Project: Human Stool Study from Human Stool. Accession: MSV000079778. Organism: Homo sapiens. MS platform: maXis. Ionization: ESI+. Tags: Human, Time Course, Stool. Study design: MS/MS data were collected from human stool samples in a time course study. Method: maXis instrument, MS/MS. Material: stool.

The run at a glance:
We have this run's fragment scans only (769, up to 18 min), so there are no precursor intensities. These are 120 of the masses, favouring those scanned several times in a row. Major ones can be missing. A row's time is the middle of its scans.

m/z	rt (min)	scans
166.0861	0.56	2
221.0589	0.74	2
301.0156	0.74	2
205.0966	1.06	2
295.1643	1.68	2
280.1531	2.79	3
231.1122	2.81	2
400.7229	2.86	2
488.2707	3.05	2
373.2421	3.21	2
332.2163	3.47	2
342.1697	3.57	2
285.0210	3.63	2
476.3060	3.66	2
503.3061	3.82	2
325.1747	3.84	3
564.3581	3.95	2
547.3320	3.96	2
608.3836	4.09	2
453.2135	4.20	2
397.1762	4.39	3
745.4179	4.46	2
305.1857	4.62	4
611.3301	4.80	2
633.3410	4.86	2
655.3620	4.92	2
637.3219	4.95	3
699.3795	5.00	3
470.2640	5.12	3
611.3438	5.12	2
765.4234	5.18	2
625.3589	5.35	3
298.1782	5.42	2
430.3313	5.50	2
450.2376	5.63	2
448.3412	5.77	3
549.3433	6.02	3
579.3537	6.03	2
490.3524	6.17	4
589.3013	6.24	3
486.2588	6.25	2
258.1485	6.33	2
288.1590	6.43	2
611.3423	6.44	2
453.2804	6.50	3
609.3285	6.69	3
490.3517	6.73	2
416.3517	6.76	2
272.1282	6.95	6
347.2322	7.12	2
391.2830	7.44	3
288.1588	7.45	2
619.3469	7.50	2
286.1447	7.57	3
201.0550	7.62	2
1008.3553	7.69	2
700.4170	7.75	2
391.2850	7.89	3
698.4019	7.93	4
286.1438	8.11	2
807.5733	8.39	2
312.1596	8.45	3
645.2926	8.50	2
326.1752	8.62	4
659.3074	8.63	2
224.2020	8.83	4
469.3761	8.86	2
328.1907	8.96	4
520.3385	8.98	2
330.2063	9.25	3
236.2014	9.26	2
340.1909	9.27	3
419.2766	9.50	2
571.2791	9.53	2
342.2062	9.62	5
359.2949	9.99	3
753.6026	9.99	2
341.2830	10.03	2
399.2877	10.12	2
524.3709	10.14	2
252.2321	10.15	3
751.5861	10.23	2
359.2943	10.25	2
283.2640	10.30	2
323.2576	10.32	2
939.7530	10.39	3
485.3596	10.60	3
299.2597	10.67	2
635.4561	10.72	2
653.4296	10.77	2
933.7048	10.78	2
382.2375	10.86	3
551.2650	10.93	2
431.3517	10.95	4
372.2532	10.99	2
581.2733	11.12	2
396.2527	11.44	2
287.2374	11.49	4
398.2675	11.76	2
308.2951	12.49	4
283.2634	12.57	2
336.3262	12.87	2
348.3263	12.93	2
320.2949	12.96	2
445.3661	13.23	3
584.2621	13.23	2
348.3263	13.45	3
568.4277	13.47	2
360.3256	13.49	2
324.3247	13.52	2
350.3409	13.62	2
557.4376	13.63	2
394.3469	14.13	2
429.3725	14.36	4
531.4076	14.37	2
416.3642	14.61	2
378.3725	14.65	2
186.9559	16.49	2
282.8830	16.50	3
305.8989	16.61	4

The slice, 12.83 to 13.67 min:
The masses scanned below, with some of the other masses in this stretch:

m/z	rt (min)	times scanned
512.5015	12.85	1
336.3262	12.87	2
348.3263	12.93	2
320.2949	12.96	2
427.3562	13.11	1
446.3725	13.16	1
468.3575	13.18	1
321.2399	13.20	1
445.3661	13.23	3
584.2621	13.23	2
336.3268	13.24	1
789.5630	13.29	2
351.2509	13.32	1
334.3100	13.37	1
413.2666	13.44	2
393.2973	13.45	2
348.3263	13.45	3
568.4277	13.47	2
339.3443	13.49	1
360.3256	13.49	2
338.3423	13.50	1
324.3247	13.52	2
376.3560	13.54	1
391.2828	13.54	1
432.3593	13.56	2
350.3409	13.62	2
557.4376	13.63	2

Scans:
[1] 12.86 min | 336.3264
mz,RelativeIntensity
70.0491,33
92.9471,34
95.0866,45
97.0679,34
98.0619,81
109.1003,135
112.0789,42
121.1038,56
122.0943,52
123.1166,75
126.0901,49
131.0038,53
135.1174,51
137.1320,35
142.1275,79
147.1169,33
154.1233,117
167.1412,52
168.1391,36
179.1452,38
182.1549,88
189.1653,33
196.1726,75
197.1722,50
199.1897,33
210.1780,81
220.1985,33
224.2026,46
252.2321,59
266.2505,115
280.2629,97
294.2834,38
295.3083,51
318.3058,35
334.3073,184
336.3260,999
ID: Tentative composition C22H42NO+.

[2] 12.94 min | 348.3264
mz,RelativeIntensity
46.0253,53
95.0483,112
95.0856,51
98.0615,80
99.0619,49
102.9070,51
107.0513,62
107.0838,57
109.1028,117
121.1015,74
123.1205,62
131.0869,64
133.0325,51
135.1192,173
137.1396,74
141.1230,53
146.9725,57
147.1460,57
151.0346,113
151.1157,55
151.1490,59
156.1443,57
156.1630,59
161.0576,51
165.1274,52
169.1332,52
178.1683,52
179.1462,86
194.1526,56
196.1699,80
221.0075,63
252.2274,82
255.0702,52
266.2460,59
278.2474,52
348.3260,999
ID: Tentative composition C23H42NO+. This scan alone may not settle the call.

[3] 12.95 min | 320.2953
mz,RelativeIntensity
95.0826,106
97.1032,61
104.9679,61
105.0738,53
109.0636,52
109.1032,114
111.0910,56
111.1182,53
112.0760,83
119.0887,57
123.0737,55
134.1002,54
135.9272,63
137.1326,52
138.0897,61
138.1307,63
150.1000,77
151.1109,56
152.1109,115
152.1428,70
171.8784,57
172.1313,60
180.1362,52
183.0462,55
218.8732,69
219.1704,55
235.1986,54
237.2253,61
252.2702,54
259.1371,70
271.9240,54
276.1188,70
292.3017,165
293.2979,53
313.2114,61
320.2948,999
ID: Tentative composition C21H38NO+.

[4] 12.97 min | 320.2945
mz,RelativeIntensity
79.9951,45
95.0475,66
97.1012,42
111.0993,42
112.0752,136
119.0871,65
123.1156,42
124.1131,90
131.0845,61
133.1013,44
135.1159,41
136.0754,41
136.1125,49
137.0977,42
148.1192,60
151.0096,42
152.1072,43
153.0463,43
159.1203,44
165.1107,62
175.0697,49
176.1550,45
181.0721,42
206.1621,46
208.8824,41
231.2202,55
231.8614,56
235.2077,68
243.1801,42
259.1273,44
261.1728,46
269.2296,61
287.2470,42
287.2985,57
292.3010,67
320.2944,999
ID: Tentative composition C21H38NO+.

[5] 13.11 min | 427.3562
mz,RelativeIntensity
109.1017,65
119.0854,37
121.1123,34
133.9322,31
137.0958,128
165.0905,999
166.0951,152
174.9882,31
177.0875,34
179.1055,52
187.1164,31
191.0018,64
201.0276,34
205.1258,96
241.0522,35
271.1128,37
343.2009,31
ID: C29H47O2+; most likely C29H46O2 as [M+H]+. No structure assigned. This scan alone may not settle the call. Confidence 0.78.
Structure candidates for C29H46O2 [M+H]+, most likely first: CC(C)=CCCC(C)=CCCC(C)CCCC1(C)CCc2c(C)c(O)c(C)c(C)c2O1 6%; Cc1c(C)c2c(c(C)c1O)CCC(C)(CCCC(C)CC=CC(C)C=CCC(C)C)O2 6%; other 88%
Annotated peaks: 179.1055: C11H15O2+; 165.0905: C10H13O2+; 137.0958: C9H13O+; 109.1017: C8H13+

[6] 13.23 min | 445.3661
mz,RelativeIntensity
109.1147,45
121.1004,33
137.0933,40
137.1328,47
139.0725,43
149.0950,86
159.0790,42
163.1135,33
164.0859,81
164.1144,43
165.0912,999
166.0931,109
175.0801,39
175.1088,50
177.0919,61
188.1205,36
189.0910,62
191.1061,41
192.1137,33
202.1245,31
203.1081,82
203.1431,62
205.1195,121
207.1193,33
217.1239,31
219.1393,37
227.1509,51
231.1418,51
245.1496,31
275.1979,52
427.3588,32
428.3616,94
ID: Tentative composition C29H49O3+. Confidence 0.72.
Structure candidates for C29H48O3 [M+H]+, most likely first: Cc1c(C)c2c(c(C)c1O)CC(=O)C(C)(CCCC(C)CCCC(C)CCCC(C)C)O2 7%; Cc1c(C)c2c(c(C)c1O)CCC(C)(CCCC(C)CCCC(C)CCCC1(C)CO1)O2 (in silico) 6%; Cc1c(C)c2c(c(C)c1O)CCC(C)(CCCC(C)CCCC(C)CCCC(C)C=O)O2 (in silico) 5%; other 82%
Annotated peaks: 275.1979: C18H27O2+; 203.1431: C14H19O+; 191.1061: C12H15O2+; 189.0910: C12H13O2+; 177.0919: C11H13O2+; 165.0912: C10H13O2+; 159.0790: C11H11O+; 149.0950: C10H13O+; 137.1328: C10H17+

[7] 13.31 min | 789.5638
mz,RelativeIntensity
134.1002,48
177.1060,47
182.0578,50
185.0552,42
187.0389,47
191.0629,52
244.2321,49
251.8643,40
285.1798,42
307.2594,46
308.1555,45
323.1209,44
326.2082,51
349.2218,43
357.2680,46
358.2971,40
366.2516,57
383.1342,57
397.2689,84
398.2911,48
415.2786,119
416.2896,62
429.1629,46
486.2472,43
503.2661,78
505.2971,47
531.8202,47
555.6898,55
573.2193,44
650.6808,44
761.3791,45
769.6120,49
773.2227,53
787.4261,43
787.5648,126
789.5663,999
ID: Tentative composition C48H78NaO7+. This scan alone may not settle the call.

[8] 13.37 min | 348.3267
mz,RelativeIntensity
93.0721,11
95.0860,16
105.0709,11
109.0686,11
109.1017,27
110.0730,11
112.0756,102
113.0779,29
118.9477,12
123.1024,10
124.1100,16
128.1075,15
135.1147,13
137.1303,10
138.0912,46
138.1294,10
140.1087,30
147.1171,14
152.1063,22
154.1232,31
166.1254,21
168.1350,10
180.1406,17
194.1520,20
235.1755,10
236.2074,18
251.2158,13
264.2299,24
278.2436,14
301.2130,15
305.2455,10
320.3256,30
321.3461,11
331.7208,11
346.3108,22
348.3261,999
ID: Tentative composition C23H42NO+.

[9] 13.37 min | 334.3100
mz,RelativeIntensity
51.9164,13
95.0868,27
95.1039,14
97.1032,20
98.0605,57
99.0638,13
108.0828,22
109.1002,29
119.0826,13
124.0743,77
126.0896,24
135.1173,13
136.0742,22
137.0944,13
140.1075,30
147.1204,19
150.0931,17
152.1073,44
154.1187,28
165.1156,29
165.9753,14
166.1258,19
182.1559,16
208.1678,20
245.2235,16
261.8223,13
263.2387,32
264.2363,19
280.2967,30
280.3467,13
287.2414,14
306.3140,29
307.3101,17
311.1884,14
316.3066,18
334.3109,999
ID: Tentative composition C22H40NO+.

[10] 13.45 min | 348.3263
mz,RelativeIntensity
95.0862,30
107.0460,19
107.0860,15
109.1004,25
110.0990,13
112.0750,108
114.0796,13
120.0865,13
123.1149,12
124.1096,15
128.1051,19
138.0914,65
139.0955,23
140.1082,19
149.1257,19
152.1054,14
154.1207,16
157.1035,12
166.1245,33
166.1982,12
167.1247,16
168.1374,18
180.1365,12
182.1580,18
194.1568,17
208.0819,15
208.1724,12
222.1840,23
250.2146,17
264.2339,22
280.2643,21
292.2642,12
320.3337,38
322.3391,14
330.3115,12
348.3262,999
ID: Ion formula C23H42NO+; adduct and structure open.

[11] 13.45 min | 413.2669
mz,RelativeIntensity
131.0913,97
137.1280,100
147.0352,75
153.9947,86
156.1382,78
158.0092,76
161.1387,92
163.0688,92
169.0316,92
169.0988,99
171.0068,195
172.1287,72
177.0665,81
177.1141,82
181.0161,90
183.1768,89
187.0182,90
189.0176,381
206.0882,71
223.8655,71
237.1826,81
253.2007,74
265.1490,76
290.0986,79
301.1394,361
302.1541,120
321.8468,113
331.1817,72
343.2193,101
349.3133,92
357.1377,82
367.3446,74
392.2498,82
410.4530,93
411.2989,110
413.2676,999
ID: Tentative composition C24H38NaO4+.

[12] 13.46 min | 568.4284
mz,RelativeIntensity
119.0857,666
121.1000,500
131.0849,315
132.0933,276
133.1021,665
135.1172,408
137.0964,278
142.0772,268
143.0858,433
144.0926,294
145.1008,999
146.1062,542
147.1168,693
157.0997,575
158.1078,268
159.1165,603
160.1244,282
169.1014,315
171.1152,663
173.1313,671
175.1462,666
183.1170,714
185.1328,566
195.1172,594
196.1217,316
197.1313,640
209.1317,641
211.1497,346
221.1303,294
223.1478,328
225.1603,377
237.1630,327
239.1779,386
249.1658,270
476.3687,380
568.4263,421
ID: Fragments with one fitting formula: 169.1014 C13H13+, 159.1165 C12H15+, 147.1168 C11H15+, 145.1008 C11H13+, 143.0858 C11H11+, 137.0964 C9H13O+, 135.1172 C10H15+, 131.0849 C10H11+, 119.0857 C9H11+. No formula scored well. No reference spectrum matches.

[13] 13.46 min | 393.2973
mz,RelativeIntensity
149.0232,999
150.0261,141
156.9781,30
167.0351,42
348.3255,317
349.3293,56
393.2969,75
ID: Tentative composition C22H42NaO4+. This scan alone may not settle the call.

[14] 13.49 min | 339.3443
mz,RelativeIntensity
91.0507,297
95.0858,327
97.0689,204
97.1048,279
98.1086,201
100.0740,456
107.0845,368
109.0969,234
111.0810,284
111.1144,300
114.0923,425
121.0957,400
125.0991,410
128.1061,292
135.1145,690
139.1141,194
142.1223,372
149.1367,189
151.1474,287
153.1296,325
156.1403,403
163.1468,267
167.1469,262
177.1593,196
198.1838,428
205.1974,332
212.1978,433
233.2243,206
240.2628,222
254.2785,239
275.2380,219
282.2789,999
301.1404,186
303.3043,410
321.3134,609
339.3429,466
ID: Tentative composition C22H44NO+. The selected precursor is its M+1 isotope peak.

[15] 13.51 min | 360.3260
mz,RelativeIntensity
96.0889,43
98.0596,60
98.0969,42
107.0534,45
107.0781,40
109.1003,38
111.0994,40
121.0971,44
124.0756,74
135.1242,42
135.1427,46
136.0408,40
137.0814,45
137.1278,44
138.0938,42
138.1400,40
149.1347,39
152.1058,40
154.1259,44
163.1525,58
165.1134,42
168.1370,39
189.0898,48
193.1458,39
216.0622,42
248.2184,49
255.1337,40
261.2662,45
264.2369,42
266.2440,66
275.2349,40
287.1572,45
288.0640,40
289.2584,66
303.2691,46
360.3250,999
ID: Tentative composition C22H43NNaO+. Another ion of the same compound would help confirm this.

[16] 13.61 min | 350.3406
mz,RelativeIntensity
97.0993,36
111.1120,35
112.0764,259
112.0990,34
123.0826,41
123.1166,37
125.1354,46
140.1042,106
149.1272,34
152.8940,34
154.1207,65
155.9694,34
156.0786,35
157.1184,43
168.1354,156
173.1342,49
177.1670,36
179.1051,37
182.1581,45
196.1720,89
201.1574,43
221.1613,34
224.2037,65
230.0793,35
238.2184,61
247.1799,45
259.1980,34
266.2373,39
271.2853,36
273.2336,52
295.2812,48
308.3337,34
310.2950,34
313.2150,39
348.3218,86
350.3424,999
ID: Tentatively the lipid FA 18:1 amide of piperidine (C23H43NO, [M+H]+).

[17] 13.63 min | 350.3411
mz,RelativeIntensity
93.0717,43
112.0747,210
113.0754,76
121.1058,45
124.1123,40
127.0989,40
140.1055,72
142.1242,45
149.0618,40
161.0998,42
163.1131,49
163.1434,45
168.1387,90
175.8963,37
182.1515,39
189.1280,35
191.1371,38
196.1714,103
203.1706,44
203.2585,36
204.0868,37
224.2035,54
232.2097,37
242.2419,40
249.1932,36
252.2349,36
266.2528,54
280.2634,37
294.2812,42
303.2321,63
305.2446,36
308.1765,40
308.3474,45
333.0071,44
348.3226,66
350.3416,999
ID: Tentatively the lipid FA 18:1 amide of piperidine (C23H43NO, [M+H]+).

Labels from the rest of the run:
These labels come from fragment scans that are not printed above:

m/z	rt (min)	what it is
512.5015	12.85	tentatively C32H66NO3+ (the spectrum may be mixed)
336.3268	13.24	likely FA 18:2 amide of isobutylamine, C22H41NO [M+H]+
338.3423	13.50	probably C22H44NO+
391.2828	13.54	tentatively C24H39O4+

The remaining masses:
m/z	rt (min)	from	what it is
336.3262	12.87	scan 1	tentatively C22H42NO+
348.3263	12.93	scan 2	tentatively C23H42NO+
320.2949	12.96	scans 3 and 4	tentatively C21H38NO+
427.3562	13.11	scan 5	probably C29H46O2 [M+H]+
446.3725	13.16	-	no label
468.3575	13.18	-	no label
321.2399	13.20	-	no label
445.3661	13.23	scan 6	tentatively C29H49O3+
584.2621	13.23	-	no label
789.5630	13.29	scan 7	tentatively C48H78NaO7+
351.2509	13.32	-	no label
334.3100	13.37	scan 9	tentatively C22H40NO+
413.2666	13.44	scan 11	tentatively C24H38NaO4+
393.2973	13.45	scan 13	tentatively C22H42NaO4+
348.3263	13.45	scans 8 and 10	tentatively C23H42NO+
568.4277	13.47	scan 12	no label
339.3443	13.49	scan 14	perhaps an isotope peak of C22H44NO+
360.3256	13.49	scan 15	tentatively C22H43NNaO+
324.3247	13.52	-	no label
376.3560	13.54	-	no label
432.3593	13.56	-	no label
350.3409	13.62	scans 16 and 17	tentatively FA 18:1 amide of piperidine, C23H43NO [M+H]+
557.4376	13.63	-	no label